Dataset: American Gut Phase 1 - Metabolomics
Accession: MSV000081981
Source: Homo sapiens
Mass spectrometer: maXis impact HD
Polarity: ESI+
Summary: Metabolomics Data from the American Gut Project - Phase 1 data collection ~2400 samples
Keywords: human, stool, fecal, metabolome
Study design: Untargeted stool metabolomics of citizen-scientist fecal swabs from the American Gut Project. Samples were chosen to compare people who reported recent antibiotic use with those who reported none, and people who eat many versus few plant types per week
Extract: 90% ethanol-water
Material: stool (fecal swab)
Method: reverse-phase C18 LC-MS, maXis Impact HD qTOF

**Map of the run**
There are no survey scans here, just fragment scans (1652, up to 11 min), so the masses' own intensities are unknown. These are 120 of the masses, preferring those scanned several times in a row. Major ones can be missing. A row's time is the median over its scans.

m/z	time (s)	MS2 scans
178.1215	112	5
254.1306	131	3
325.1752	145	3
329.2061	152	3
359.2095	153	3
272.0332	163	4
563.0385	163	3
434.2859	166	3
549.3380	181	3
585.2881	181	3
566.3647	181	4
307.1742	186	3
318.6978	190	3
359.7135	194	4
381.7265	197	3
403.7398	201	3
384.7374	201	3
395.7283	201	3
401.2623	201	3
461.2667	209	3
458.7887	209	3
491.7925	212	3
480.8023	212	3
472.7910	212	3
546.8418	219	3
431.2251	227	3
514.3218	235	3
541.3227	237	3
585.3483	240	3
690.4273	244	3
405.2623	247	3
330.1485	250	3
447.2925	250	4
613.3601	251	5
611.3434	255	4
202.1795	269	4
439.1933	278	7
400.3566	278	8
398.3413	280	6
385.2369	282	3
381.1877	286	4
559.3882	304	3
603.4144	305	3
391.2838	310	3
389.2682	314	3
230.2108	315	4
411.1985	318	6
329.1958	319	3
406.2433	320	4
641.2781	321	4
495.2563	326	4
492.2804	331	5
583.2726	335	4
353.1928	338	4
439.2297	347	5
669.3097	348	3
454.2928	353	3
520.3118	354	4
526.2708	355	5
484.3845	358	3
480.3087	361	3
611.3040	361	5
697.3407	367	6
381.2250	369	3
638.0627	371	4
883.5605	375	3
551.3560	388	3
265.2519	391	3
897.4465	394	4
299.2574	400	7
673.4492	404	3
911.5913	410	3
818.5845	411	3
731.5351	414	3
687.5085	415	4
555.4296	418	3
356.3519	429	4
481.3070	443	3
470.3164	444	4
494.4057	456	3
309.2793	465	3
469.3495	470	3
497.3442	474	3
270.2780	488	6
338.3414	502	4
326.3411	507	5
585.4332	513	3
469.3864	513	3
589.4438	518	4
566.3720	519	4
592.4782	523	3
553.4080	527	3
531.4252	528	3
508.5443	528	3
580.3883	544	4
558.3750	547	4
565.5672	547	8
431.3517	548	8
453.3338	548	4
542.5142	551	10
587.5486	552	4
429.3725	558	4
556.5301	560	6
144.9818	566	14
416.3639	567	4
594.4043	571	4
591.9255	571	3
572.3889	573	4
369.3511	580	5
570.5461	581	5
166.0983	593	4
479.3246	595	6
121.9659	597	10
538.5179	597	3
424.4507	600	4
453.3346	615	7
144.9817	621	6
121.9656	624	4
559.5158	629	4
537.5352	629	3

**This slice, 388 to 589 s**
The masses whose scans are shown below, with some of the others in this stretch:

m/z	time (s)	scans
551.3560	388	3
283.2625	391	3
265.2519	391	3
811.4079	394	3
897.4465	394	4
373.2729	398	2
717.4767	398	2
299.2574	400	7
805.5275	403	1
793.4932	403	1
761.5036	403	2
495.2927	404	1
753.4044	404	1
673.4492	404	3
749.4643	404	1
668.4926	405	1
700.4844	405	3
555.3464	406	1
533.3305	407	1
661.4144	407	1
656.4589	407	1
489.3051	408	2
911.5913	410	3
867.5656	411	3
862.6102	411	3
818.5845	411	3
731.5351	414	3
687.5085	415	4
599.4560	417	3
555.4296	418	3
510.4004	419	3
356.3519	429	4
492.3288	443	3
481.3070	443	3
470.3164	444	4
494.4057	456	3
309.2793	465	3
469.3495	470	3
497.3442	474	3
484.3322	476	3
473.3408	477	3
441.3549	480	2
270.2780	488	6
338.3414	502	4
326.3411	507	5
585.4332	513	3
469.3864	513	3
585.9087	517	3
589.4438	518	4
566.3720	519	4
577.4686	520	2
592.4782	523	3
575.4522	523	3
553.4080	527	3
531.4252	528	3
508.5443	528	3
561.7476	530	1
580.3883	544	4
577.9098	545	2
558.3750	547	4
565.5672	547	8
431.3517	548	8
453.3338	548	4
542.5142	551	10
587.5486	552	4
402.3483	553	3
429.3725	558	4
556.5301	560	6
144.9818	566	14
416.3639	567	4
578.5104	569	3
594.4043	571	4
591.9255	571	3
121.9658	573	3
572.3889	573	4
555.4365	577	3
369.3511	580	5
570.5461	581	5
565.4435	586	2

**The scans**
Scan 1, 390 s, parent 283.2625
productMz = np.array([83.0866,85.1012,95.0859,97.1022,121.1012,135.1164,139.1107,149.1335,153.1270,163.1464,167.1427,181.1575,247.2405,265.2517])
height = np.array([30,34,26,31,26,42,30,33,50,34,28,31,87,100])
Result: Composition C18H35O2+; not identified further. Confidence 1.00.
Peak assignments:
265.2517 C18H33O+ (loss of H2O)
247.2405 C18H31+ (loss of 2 H2O)
181.1575 C12H21O+
167.1427 C11H19O+
153.1270 C10H17O+
139.1107 C9H15O+
135.1164 C10H15+
121.1012 C9H13+
95.0859 C7H11+
85.1012 C6H13+

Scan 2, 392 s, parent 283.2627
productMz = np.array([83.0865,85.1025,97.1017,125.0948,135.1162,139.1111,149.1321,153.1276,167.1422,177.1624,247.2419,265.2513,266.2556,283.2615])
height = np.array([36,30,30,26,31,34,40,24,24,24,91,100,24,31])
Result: Composition C18H35O2+; not identified further. Confidence 1.00.
Peak assignments:
283.2615 C18H35O2+ (precursor)
265.2513 C18H33O+ (loss of H2O)
247.2419 C18H31+ (loss of 2 H2O)
167.1422 C11H19O+
153.1276 C10H17O+
149.1321 C11H17+
139.1111 C9H15O+
135.1162 C10H15+
97.1017 C7H13+

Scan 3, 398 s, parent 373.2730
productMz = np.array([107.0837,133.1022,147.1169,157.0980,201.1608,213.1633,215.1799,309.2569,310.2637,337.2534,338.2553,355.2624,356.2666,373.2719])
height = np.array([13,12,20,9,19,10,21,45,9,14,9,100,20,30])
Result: Composition C24H37O3+; not identified further. Confidence 1.00.
Peak assignments:
373.2719 C24H37O3+ (precursor)
355.2624 C24H35O2+ (loss of H2O)
337.2534 C24H33O+ (loss of 2 H2O)
309.2569 C23H33+ (loss of CH2O2 + H2O)
215.1799 C16H23+
213.1633 C16H21+
147.1169 C11H15+

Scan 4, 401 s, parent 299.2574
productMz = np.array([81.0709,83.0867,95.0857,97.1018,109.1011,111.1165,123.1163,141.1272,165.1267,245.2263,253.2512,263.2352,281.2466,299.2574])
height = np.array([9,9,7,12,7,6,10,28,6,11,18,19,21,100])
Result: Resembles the [M+H]+ spectrum of FA 18:2 (m/z 281.2475); the precursor differs by +H2O. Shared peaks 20, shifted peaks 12. Ion formula C18H35O3+. The formula is firmer than the structure.
Peak assignments:
299.2574 C18H35O3+ (precursor)
281.2466 C18H33O2+ (loss of H2O)
263.2352 C18H31O+ (loss of 2 H2O)
245.2263 C18H29+ (loss of 3 H2O)
141.1272 C9H17O+
123.1163 C9H15+
111.1165 C8H15+
109.1011 C8H13+
97.1018 C7H13+
95.0857 C7H11+

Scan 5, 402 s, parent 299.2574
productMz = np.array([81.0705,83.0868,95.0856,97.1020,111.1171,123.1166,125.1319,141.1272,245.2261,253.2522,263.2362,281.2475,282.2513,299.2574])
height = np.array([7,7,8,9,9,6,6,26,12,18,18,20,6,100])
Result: Composition C18H35O3+; not identified further. Confidence 1.00. Likely class: Fatty Acyls.
Peak assignments:
299.2574 C18H35O3+ (precursor)
281.2475 C18H33O2+ (loss of H2O)
263.2362 C18H31O+ (loss of 2 H2O)
253.2522 C17H33O+ (loss of CH2O2)
245.2261 C18H29+ (loss of 3 H2O)
141.1272 C9H17O+
125.1319 C9H17+
123.1166 C9H15+
111.1171 C8H15+
95.0856 C7H11+
81.0705 C6H9+

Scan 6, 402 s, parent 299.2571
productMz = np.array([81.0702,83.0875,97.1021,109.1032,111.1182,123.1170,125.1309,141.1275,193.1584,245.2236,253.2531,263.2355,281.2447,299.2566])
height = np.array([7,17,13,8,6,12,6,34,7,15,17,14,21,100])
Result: Composition C18H35O3+; not identified further. This scan alone may not settle the call.

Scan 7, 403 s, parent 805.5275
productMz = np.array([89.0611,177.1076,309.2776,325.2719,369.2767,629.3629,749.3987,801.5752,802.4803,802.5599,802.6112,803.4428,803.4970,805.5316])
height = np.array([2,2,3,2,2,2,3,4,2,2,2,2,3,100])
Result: Formula: undetermined. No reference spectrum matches.

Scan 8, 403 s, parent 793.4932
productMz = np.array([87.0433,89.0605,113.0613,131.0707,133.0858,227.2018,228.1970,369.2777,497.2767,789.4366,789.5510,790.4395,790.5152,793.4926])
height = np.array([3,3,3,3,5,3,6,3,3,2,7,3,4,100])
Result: Composition C38H74NaO15+; not identified further. This ion alone may not settle the call.

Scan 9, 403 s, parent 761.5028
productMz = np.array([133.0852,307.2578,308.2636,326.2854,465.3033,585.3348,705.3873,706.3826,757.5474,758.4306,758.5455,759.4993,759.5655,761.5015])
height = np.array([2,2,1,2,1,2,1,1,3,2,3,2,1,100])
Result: Best ion formula, uncertain: C40H73O13+. This scan alone may not settle the call.

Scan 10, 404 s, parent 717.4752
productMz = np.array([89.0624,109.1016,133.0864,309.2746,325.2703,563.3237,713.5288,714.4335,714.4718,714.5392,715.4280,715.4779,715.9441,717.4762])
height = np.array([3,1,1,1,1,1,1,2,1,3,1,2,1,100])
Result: Best ion formula, uncertain: C38H69O12+. This scan alone may not settle the call.

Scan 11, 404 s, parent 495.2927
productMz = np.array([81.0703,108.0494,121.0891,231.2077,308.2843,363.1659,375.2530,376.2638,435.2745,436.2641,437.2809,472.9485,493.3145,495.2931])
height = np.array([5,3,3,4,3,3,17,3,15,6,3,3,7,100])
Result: Best ion formula, uncertain: C25H44NaO8+.

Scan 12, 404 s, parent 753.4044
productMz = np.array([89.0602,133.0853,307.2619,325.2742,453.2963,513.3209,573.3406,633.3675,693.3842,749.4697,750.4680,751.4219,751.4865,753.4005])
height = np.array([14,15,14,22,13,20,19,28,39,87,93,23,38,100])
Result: Precursor loses C2H4O2 to 693.3842, C6H12O6 to 573.3406. Low-mass fragments fit 89.0602 C4H9O2+. Formula: undetermined. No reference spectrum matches.

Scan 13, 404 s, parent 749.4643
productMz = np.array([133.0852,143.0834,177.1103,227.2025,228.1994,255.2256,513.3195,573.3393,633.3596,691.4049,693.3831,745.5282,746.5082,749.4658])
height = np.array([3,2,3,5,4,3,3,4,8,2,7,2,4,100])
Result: Composition C36H70NaO14+; not identified further. This ion alone may not settle the call.

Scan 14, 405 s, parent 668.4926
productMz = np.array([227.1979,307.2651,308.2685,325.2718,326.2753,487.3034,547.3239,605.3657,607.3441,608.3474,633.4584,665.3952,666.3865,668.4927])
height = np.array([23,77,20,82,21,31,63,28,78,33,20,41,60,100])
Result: Formula: undetermined. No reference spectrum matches.

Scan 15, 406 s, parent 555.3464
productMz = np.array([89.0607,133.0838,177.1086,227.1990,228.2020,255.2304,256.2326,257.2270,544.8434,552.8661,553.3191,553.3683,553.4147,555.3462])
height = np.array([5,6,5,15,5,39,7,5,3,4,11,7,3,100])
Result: Formula: undetermined. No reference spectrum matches.

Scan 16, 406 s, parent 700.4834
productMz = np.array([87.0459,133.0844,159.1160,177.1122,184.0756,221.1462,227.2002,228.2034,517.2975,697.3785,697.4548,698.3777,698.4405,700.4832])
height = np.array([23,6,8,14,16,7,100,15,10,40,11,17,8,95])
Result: Tentatively CCCCCCCCCCCC(=O)OCCOCCOCCOCCOCCOCCOCCOCCOCCOCCOC(C)=O or a related isomer (C34H66O13, [M+NH4]+). This scan alone may not settle the call. Confidence 0.69.
Peak assignments:
700.4832 C34H70NO13+ (precursor)
227.2002 C14H27O2+
184.0756 C12H10NO+
177.1122 C8H17O4+
159.1160 C12H15+

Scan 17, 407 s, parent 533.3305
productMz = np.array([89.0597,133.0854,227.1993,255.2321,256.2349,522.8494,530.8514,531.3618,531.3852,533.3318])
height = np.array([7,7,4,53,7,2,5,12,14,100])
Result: Best ion formula, uncertain: C27H49O10+. The call may need more than this one scan. Confidence 0.59.
Peak assignments:
533.3318 C27H49O10+ (precursor)
255.2321 C16H31O2+
227.1993 C14H27O2+
133.0854 C6H13O3+
89.0597 C4H9O2+

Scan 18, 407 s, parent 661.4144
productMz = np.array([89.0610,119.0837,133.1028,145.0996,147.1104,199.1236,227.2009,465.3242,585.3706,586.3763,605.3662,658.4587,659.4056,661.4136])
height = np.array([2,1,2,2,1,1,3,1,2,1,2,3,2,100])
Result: Best ion formula, uncertain: C34H61O12+. This scan alone may not settle the call.

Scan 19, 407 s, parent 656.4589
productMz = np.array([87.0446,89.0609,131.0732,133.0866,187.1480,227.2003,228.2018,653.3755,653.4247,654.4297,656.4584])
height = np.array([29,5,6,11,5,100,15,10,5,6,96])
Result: [M+NH4]+ of C32H62O12; probably CCCCCCCCCCCC(=O)OCCOCCOCCOCCOCCOCCOCCOCCOCCOC(C)=O or a near isomer. Confidence 0.76.
Peak assignments:
656.4584 C32H66NO12+ (precursor)
227.2003 C14H27O2+
187.1480 C14H19+
133.0866 C6H13O3+
87.0446 C4H7O2+

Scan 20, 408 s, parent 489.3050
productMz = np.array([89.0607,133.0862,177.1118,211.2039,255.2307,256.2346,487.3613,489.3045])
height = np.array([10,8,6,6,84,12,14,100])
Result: Best ion formula, uncertain: C25H45O9+. The call may need more than this one scan. Confidence 0.66.
Peak assignments:
489.3045 C25H45O9+ (precursor)
255.2307 C16H31O2+
177.1118 C8H17O4+
133.0862 C6H13O3+

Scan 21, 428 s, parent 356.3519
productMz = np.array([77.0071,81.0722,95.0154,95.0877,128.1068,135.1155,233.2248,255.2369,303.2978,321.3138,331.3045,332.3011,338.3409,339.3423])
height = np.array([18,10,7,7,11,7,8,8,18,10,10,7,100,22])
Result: Composition C22H46NO2+; not identified further. Confidence 0.98.
Peak assignments:
338.3409 C22H44NO+ (loss of H2O)
321.3138 C22H41O+ (loss of H2O + NH3)
128.1068 C7H14NO+

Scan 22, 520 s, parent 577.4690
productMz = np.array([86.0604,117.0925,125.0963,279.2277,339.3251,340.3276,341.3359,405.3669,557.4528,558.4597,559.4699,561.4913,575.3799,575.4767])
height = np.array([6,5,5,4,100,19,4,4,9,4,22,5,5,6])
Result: C32H65O8+; most likely C32H64O8 as [M+H]+. No structure assigned. Confidence 0.92.
Possible structures for C32H64O8 [M+H]+ (probability):
CCCCCCCCCCCCCCCCCC(=O)OCCCCOCCOCCOCCOCCOCCO: 19%
CCCCCCCCCCCCCCCCCCCC(=O)OCCOCCOCCOCCOCCOCCO (in silico): 13%
CCCCCCCCC=CCCCCCCCCOCCOCCOCCOCCOCCOCCOCCO: 3%
other: 65%
Peak assignments:
339.3251 C22H43O2+
125.0963 C8H13O+

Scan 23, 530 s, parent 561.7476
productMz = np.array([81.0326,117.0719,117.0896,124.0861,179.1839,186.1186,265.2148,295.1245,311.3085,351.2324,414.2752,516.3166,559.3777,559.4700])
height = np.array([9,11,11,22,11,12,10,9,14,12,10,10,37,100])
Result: Low-mass fragments fit 124.0861 C6H10N3+. Formula: undetermined. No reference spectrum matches.

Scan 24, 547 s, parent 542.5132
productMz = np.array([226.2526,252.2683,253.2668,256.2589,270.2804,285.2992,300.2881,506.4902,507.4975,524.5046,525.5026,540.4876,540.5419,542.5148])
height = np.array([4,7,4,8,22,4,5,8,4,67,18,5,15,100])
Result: C33H68NO4+; most likely C33H67NO4 as [M+H]+. No structure assigned. Confidence 0.92.
Peak assignments:
542.5148 C33H68NO4+ (precursor)
524.5046 C33H66NO3+ (loss of H2O)
506.4902 C33H64NO2+ (loss of 2 H2O)
300.2881 C18H38NO2+
252.2683 C17H34N+
226.2526 C15H32N+

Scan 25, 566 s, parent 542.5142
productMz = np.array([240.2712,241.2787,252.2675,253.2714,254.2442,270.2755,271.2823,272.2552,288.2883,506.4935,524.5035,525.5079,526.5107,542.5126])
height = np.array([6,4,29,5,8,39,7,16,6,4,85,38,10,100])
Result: C33H68NO4+; most likely C33H67NO4 as [M+H]+. No structure assigned. Confidence 0.98.
Peak assignments:
542.5126 C33H68NO4+ (precursor)
524.5035 C33H66NO3+ (loss of H2O)
506.4935 C33H64NO2+ (loss of 2 H2O)
288.2883 C17H38NO2+
252.2675 C17H34N+

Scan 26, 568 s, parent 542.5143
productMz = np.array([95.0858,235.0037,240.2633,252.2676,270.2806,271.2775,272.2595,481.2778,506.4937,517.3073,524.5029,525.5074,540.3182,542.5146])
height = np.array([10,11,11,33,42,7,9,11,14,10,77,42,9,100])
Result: C33H68NO4+; most likely C33H67NO4 as [M+H]+. No structure assigned. Confidence 0.94.
Peak assignments:
542.5146 C33H68NO4+ (precursor)
524.5029 C33H66NO3+ (loss of H2O)
506.4937 C33H64NO2+ (loss of 2 H2O)
272.2595 C16H34NO2+
252.2676 C17H34N+
95.0858 C7H11+

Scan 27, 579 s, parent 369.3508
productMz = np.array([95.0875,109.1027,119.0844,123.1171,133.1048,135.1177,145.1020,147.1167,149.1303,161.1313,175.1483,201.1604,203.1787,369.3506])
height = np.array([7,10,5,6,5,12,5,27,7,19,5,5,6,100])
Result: Composition C27H45+; not identified further. May be an in-source fragment. Confidence 1.00.
Peak assignments:
369.3506 C27H45+ (precursor)
203.1787 C15H23+
175.1483 C13H19+
161.1313 C12H17+
147.1167 C11H15+
123.1171 C9H15+
119.0844 C9H11+

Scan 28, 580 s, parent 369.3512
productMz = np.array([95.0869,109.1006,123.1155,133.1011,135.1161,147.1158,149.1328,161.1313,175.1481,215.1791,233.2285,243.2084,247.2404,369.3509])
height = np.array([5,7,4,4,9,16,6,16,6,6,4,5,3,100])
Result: Composition C27H45+; not identified further. May be an in-source fragment. Confidence 1.00.
Peak assignments:
369.3509 C27H45+ (precursor)
247.2404 C18H31+
215.1791 C16H23+
175.1481 C13H19+
161.1313 C12H17+
149.1328 C11H17+
147.1158 C11H15+
135.1161 C10H15+
133.1011 C10H13+
109.1006 C8H13+

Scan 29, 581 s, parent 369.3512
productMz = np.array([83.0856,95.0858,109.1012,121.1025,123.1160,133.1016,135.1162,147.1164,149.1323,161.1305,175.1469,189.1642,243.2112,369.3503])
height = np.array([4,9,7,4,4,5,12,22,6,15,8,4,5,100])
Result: Composition C27H45+; not identified further. Confidence 1.00. Likely class: Steroids and steroid derivatives. May be an in-source fragment.
Peak assignments:
369.3503 C27H45+ (precursor)
243.2112 C18H27+
189.1642 C14H21+
175.1469 C13H19+
149.1323 C11H17+
147.1164 C11H15+
135.1162 C10H15+
133.1016 C10H13+
123.1160 C9H15+
109.1012 C8H13+
95.0858 C7H11+
83.0856 C6H11+

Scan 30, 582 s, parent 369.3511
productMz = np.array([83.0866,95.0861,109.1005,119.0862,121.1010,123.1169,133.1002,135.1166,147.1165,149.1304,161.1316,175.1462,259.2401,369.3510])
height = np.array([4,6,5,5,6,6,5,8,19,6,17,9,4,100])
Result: Composition C27H45+; not identified further. May be an in-source fragment. Confidence 1.00.
Peak assignments:
369.3510 C27H45+ (precursor)
259.2401 C19H31+
161.1316 C12H17+
147.1165 C11H15+
135.1166 C10H15+
133.1002 C10H13+
123.1169 C9H15+
121.1010 C9H13+
119.0862 C9H11+
109.1005 C8H13+
95.0861 C7H11+

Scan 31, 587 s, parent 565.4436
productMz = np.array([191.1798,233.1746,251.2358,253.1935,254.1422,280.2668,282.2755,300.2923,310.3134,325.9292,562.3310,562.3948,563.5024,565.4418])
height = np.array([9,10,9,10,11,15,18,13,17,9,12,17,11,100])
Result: Best ion formula, uncertain: C32H62NaO6+. This ion alone may not settle the call.

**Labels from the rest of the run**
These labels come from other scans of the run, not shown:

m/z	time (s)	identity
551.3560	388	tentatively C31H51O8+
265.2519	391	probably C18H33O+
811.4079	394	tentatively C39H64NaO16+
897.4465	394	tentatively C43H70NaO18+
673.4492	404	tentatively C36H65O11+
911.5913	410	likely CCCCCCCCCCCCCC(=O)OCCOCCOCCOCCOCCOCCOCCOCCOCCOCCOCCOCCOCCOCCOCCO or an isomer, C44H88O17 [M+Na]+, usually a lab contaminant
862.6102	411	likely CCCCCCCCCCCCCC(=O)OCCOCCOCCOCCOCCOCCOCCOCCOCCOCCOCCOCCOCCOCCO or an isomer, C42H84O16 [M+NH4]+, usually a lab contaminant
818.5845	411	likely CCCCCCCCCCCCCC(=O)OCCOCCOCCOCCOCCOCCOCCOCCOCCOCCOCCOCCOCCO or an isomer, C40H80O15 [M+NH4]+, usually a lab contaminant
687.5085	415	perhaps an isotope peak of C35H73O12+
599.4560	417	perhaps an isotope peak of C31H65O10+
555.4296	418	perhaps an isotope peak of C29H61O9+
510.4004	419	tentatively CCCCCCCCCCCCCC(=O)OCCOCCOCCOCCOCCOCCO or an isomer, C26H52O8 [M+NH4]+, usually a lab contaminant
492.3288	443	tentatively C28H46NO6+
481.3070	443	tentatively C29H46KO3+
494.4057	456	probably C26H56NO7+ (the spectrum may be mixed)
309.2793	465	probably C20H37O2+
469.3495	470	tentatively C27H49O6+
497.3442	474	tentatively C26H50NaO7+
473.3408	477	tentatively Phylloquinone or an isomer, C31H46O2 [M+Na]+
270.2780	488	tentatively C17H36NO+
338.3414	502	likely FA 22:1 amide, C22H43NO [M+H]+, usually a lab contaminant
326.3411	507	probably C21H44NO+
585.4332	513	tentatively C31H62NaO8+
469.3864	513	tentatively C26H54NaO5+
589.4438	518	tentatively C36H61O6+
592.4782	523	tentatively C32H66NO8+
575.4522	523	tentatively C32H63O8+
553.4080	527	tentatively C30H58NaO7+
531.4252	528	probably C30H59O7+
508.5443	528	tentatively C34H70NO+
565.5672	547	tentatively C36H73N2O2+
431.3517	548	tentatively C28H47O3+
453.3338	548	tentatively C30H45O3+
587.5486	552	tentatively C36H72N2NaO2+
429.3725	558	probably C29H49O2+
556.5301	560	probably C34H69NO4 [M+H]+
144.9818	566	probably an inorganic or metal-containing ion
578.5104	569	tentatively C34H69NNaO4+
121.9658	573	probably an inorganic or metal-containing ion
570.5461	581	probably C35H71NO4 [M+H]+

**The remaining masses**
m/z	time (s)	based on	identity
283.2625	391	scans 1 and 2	C18H35O2+
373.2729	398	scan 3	C24H37O3+
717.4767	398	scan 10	tentatively C38H69O12+
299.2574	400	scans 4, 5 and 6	C18H35O3+
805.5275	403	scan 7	unknown
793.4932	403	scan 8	probably C38H74NaO15+
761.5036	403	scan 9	tentatively C40H73O13+
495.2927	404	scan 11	tentatively C25H44NaO8+
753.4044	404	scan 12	unknown
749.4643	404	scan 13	probably C36H70NaO14+
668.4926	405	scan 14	unknown
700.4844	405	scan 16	tentatively CCCCCCCCCCCC(=O)OCCOCCOCCOCCOCCOCCOCCOCCOCCOCCOC(C)=O or an isomer, C34H66O13 [M+NH4]+, usually a lab contaminant
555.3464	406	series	probably an ethoxylated polymer, in a series 44.026 Da apart in neutral mass
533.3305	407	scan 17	tentatively C27H49O10+, in a PEG-type series, so probably a contaminant
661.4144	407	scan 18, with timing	tentatively C34H61O12+, though it may just be [M+Na]+ of the molecule that gives 656.4589 (C32H62O12), usually a lab contaminant
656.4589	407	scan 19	likely CCCCCCCCCCCC(=O)OCCOCCOCCOCCOCCOCCOCCOCCOCCOC(C)=O or an isomer, C32H62O12 [M+NH4]+, usually a lab contaminant
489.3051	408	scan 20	tentatively C25H45O9+, in a PEG-type series, so probably a contaminant
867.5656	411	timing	probably [M+Na]+ of the molecule that gives 862.6102 (C42H84O16), usually a lab contaminant
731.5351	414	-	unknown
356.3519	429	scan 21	C22H46NO2+
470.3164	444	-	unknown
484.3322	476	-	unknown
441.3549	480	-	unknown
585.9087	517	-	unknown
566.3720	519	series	probably an ethoxylated polymer, in a series 44.026 Da apart in neutral mass
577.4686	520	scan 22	probably C32H64O8 [M+H]+
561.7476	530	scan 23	unknown
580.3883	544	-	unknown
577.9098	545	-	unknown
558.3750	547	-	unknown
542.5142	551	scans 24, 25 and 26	probably C33H67NO4 [M+H]+
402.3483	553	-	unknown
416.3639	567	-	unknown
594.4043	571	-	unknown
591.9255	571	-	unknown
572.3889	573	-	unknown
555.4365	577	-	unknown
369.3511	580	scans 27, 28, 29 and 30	C27H45+
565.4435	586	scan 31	tentatively C32H62NaO6+

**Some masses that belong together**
- At 411 s, 2 masses probably come from one molecule, likely CCCCCCCCCCCCCC(=O)OCCOCCOCCOCCOCCOCCOCCOCCOCCOCCOCCOCCOCCOCCO or an isomer (C42H84O16), usually a lab contaminant: 862.6102 [M+NH4]+ and 867.5656 [M+Na]+.